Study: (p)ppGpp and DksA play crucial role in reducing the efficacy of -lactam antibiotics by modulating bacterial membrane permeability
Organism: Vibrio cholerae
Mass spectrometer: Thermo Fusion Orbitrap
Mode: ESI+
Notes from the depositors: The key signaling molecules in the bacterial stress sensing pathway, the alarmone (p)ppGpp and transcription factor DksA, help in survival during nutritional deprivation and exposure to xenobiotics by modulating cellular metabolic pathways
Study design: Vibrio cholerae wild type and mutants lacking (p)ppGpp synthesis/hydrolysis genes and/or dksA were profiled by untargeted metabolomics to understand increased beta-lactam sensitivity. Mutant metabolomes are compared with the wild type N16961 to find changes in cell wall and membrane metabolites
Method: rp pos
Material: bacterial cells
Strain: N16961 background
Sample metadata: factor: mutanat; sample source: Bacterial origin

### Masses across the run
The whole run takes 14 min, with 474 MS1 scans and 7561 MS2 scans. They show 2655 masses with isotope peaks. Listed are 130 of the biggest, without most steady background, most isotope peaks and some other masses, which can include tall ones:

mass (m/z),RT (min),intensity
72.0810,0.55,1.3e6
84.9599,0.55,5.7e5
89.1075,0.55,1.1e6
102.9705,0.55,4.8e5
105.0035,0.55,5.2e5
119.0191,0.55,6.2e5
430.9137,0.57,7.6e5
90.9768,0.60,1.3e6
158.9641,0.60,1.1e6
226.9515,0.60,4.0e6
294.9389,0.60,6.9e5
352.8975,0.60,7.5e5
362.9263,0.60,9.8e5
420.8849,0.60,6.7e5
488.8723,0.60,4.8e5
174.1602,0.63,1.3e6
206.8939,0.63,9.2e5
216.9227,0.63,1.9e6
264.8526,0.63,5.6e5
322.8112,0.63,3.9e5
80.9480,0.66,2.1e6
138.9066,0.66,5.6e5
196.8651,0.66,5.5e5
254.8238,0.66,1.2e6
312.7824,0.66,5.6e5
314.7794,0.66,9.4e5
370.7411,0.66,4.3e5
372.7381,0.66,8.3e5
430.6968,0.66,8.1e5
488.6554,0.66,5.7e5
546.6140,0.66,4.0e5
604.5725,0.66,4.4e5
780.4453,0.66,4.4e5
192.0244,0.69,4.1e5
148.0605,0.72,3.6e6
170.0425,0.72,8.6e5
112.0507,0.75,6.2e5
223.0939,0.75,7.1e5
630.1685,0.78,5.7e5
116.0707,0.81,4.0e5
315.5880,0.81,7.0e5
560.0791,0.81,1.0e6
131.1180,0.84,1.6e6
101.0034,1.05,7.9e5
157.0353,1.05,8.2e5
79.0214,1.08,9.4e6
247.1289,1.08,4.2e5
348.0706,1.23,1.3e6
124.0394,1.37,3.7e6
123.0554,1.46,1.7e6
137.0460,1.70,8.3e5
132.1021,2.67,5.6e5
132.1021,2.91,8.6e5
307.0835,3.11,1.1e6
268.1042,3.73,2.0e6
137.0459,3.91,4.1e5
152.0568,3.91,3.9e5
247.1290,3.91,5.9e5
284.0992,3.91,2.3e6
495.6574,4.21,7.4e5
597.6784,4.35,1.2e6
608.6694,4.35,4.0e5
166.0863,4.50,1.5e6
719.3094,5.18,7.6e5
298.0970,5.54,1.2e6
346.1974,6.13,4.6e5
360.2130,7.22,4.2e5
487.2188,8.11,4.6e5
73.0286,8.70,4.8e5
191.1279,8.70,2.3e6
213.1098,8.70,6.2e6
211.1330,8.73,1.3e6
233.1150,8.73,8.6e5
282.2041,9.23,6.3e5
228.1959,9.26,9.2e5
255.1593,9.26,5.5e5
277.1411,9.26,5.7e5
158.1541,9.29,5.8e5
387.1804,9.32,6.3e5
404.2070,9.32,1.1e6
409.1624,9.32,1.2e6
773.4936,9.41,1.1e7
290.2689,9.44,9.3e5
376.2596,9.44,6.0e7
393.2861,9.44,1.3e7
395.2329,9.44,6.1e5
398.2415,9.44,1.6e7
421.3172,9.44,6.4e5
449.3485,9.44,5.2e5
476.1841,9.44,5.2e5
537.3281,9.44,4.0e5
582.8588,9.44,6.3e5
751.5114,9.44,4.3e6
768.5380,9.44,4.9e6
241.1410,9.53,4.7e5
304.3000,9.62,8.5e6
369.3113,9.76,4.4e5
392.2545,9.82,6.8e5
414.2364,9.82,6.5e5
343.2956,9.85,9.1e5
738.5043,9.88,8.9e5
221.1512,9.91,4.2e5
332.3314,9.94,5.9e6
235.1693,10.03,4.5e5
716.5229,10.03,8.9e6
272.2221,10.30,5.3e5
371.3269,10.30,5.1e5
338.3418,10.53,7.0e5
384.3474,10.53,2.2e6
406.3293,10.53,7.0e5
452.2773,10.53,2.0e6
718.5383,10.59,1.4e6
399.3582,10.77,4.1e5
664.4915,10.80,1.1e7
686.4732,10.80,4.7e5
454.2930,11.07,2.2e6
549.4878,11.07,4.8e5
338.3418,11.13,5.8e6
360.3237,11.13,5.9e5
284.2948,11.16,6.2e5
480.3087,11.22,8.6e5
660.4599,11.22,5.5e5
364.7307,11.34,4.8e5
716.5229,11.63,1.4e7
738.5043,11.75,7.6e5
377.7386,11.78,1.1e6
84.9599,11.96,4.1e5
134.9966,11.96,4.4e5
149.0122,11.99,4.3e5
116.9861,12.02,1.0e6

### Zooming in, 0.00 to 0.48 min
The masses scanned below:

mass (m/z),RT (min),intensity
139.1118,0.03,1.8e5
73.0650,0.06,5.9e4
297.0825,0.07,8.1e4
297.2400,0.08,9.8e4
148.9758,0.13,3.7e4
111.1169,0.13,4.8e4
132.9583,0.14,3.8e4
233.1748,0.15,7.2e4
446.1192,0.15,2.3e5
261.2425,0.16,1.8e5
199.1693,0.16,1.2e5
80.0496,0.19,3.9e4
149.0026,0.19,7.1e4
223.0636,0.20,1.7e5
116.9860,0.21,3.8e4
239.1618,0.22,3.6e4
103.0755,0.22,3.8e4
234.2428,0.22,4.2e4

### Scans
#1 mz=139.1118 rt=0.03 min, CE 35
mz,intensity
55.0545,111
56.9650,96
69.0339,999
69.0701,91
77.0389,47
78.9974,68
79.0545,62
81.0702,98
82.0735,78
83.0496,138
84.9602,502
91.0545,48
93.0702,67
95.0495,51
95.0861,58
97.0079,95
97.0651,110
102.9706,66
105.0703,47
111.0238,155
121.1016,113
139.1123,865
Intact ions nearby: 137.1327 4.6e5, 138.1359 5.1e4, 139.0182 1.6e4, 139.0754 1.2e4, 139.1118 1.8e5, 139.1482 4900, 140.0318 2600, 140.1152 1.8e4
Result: Ion C9H15O+, likely [M+H]+ of C9H14O; structure open. (p = 0.84).
Ranked candidates for C9H14O [M+H]+: Isophorone, CC1=CC(=O)CC(C)(C)C1, p=0.49; 3,4,5-trimethylcyclohex-2-en-1-one, CC1=CC(=O)CC(C)C1C, p=0.09; 3,5-dimethylcyclohept-2-en-1-one, CC1=CC(=O)CCC(C)C1, p=0.05; 5-ethyl-3-methylcyclohex-2-en-1-one, CCC1CC(=O)C=C(C)C1, p=0.05; something else, p=0.32
Assigned peaks: m/z 55.0545 C4H7+ (C5H8O lost); m/z 69.0339 C4H5O+ (C5H10 lost); m/z 69.0701 C5H9+ (C4H6O lost); m/z 77.0389 C6H5+; m/z 79.0545 C6H7+ (C3H8O lost); m/z 81.0702 C6H9+ (C3H6O lost); m/z 83.0496 C5H7O+ (C4H8 lost); m/z 91.0545 C7H7+; m/z 93.0702 C7H9+ (C2H6O lost); m/z 95.0495 C6H7O+ (C3H8 lost); m/z 95.0861 C7H11+ (C2H4O lost); m/z 97.0651 C6H9O+ (C3H6 lost); m/z 105.0703 C8H9+; m/z 121.1016 C9H13+ (H2O lost); m/z 139.1123 precursor

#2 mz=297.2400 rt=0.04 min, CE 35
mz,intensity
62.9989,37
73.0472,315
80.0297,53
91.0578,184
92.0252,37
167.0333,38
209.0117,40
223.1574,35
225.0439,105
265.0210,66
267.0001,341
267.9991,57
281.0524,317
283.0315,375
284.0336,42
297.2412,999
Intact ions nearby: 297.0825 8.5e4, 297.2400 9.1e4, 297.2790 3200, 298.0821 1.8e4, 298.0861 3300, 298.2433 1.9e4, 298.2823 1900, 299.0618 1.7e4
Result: Ion formula C16H34NaO3+; adduct and structure open. Another ion of the same compound would help confirm this. Much of the strong signal is not assigned to this ion.

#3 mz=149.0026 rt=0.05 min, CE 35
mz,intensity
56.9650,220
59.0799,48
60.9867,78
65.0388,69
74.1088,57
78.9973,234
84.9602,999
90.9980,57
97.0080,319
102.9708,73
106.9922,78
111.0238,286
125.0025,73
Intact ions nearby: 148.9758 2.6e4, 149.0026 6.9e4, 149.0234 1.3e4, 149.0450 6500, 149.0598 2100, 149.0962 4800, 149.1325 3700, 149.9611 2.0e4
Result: Likely calcium adduct ion: CaC5H5N2O+. (p = 0.70)

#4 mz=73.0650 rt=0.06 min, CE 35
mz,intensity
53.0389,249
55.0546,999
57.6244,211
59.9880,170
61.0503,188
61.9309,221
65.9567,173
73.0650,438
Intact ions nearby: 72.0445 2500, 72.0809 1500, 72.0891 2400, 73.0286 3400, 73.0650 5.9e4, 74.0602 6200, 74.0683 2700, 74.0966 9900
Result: Ion formula C4H9O+; adduct and structure open. This scan alone may not settle the call.

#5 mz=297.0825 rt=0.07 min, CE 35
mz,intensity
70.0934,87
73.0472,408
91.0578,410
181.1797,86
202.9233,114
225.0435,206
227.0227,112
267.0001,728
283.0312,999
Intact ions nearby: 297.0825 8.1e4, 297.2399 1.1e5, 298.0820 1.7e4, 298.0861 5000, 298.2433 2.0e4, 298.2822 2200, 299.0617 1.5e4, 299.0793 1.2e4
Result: Likely siloxane background ion. (p = 0.95) The spectrum may be mixed.

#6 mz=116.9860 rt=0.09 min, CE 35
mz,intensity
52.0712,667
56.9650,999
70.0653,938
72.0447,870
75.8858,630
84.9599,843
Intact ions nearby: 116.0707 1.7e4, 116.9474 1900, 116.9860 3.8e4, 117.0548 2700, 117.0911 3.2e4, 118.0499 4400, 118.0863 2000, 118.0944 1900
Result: Likely inorganic or metal-containing ion. This scan alone may not settle the call. (p = 0.78) The spectrum may be mixed.

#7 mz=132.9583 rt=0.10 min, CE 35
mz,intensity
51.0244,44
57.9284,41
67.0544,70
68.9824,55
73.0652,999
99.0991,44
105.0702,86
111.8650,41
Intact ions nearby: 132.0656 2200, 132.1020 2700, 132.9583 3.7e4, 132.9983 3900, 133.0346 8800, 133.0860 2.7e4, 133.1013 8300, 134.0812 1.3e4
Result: No confident match or formula. The spectrum may be mixed.

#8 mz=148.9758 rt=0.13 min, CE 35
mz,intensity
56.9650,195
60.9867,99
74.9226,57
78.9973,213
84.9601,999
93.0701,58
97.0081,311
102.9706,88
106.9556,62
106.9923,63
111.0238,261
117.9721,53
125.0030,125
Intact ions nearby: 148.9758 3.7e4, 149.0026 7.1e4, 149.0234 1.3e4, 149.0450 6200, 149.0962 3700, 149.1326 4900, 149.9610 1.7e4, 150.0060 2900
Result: Precursor loses CH2O2 + H2O to 84.9601. The spectrum may be mixed.

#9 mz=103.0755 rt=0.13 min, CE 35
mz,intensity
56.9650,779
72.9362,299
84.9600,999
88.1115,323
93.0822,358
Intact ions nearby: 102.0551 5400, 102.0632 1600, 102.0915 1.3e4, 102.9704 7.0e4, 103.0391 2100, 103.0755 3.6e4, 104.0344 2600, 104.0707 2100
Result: Ion C5H11O2+, likely [M+H]+ of C5H10O2; structure open. Much of the strong signal is not assigned to this ion. The spectrum may be mixed.

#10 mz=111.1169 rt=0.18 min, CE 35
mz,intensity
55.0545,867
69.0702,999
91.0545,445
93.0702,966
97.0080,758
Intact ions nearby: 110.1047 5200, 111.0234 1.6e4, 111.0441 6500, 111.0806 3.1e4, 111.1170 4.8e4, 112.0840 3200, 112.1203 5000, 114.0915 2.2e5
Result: Best ion formula, uncertain: C8H15+. The spectrum may be mixed.

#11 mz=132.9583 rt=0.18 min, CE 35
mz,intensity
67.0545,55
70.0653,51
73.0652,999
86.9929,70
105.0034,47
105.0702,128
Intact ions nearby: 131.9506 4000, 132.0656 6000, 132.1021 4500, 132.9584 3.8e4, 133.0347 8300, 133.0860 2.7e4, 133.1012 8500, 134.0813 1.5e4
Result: Not annotated. The spectrum may be mixed.

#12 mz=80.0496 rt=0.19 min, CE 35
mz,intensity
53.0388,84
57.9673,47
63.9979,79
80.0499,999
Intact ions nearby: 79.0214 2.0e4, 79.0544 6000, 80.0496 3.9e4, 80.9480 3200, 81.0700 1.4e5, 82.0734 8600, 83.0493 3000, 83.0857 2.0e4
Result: Ion formula C5H6N+; adduct and structure open.

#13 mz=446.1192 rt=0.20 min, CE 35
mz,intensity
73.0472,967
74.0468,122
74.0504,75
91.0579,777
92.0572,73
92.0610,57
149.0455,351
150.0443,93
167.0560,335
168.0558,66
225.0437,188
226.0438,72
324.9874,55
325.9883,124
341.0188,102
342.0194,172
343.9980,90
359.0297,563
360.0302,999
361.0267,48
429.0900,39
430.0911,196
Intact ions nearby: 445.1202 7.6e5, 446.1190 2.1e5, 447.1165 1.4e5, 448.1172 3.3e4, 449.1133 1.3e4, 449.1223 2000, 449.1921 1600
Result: Likely siloxane background ion. (p = 0.95)

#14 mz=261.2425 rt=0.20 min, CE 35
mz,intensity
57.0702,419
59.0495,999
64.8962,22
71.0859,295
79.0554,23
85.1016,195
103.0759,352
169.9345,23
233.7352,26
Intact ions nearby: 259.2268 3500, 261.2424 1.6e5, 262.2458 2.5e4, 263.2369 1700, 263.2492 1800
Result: Ion C15H33O3+, likely [M+H]+ of C15H32O3; structure open. (p = 0.97). Likely class: Organooxygen compounds.
Ranked candidates for C15H32O3 [M+H]+: 1-[2-(2-methoxyethoxy)ethoxy]decane, CCCCCCCCCCOCCOCCOC, p=0.45; something else, p=0.55
Assigned peaks: m/z 57.0702 C4H9+; m/z 59.0495 C3H7O+; m/z 71.0859 C5H11+; m/z 85.1016 C6H13+; m/z 103.0759 C5H11O2+

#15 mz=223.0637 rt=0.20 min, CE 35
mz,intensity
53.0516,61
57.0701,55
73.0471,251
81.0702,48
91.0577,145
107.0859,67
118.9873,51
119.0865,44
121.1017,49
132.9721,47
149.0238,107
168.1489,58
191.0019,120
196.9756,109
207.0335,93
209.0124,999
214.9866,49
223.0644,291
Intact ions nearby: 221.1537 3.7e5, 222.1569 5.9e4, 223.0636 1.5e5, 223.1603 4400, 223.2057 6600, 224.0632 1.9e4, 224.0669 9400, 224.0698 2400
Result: Likely metal adduct ion. (p = 0.55)

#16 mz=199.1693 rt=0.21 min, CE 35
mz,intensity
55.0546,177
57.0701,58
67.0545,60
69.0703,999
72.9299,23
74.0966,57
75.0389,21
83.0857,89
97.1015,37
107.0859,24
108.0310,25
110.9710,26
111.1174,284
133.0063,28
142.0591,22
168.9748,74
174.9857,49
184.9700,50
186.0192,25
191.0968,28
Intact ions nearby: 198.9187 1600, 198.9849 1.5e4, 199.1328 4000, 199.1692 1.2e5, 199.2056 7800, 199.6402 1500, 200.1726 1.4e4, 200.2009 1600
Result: Ion C12H23O2+, likely [M+H]+ of C12H22O2; structure open. (p = 0.87).
Assigned peaks: m/z 55.0546 C4H7+; m/z 57.0701 C4H9+; m/z 67.0545 C5H7+; m/z 69.0703 C5H9+; m/z 83.0857 C6H11+; m/z 111.1174 C8H15+ (C4H8O2 lost)

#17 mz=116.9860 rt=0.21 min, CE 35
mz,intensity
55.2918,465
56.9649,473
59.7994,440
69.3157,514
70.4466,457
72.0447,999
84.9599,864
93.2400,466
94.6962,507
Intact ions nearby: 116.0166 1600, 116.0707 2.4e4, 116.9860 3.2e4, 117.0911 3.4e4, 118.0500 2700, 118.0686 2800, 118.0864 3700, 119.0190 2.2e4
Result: Likely inorganic or metal-containing ion. This scan alone may not settle the call. (p = 0.78) The spectrum may be mixed.

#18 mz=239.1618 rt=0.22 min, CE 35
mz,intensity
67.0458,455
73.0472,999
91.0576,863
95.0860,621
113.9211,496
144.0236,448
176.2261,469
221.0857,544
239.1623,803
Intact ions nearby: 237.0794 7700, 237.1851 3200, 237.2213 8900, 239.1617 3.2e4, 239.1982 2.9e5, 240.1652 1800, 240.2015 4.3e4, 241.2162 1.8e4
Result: Likely siloxane background ion. (p = 0.95) The spectrum may be mixed.

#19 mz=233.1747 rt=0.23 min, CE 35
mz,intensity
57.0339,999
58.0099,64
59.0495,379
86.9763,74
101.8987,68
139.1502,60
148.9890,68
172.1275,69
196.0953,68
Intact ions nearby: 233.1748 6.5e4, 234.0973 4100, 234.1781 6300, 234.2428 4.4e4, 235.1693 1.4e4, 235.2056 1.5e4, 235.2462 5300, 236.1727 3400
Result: Best ion formula, uncertain: C12H25O4+. (p = 0.89).
Assigned peaks: m/z 57.0339 C3H5O+; m/z 59.0495 C3H7O+

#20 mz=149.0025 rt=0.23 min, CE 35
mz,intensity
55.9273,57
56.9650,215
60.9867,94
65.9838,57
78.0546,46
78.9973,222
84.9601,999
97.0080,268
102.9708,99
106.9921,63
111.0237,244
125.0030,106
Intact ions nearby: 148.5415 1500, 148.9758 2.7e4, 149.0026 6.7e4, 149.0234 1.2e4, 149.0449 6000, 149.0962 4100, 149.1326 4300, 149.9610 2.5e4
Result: Likely calcium adduct ion: CaC5H5N2O+. (p = 0.70)

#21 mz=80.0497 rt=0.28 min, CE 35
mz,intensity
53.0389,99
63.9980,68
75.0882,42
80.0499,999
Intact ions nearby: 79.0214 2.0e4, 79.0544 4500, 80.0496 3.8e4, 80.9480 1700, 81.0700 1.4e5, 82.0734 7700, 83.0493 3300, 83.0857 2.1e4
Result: Ion formula C5H6N+; adduct and structure open.

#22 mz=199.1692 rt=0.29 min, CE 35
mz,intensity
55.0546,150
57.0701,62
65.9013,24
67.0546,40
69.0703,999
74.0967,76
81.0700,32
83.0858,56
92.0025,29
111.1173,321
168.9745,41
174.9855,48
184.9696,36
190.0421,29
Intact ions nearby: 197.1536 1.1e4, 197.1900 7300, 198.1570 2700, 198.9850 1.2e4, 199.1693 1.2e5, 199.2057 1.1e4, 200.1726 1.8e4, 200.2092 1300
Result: Ion C12H23O2+, likely [M+H]+ of C12H22O2; structure open. (p = 0.88).
Assigned peaks: m/z 55.0546 C4H7+; m/z 57.0701 C4H9+; m/z 69.0703 C5H9+; m/z 83.0858 C6H11+; m/z 111.1173 C8H15+ (C4H8O2 lost)

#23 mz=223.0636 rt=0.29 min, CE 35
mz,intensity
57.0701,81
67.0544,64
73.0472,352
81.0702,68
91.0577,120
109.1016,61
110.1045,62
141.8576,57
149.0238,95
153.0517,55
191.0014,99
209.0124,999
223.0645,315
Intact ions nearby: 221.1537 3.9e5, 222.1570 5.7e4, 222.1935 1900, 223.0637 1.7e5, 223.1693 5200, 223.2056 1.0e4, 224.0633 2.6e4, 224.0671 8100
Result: Likely metal adduct ion. (p = 0.55)

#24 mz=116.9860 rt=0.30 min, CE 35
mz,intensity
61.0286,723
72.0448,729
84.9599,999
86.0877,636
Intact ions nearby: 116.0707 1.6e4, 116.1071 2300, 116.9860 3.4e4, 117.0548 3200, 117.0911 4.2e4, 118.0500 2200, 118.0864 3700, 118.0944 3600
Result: Likely inorganic or metal-containing ion. This scan alone may not settle the call. (p = 0.78) The spectrum may be mixed.

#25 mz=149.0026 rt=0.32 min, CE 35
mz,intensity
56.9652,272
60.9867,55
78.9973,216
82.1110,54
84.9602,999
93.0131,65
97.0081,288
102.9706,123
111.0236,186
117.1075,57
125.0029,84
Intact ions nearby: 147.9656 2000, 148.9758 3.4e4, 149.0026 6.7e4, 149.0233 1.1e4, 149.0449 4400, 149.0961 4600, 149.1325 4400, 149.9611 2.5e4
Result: Likely calcium adduct ion: CaC5H5N2O+. (p = 0.70)

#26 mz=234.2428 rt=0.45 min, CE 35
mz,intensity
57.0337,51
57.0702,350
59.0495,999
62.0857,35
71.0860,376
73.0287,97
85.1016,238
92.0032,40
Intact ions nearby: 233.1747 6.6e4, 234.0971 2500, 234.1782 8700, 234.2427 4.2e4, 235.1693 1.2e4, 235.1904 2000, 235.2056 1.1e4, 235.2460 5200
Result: Ion C13H32NO2+, likely [M+NH4]+ of C13H28O2; structure open. (p = 0.92).
Assigned peaks: m/z 57.0337 C3H5O+; m/z 57.0702 C4H9+; m/z 59.0495 C3H7O+; m/z 71.0860 C5H11+; m/z 85.1016 C6H13+

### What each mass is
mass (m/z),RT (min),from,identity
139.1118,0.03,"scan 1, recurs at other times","probably C9H14O [M+H]+ (perhaps background, or a peak's tail)"
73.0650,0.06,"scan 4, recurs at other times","probably C4H9O+ (perhaps background, or a peak's tail)"
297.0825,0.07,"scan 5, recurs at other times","probably a siloxane background ion (perhaps background, or a peak's tail)"
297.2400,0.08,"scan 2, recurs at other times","probably C16H34NaO3+ (the spectrum may be mixed) (perhaps background, or a peak's tail)"
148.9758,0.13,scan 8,unknown
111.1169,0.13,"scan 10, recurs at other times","tentatively C8H15+ (the spectrum may be mixed) (perhaps background, or a peak's tail)"
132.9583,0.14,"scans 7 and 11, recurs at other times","unknown (perhaps background, or a peak's tail)"
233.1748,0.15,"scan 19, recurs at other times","tentatively C12H25O4+ (perhaps background, or a peak's tail)"
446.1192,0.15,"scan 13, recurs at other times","probably a siloxane background ion (perhaps background, or a peak's tail)"
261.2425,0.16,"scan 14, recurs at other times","probably C15H32O3 [M+H]+ (perhaps background, or a peak's tail)"
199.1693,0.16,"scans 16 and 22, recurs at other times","probably C12H22O2 [M+H]+ (perhaps background, or a peak's tail)"
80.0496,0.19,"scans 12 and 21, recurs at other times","probably C5H6N+ (perhaps background, or a peak's tail)"
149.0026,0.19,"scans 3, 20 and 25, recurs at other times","probably a calcium adduct ion (perhaps background, or a peak's tail)"
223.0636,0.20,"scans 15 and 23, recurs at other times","probably a metal adduct ion (perhaps background, or a peak's tail)"
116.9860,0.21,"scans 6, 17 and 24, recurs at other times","probably an inorganic or metal-containing ion (perhaps background, or a peak's tail)"
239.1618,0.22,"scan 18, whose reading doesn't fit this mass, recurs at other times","unknown (perhaps background, or a peak's tail)"
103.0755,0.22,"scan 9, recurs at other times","probably C5H10O2 [M+H]+ (the spectrum may be mixed) (perhaps background, or a peak's tail)"
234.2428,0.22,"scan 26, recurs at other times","probably C13H28O2 [M+NH4]+ (perhaps background, or a peak's tail)"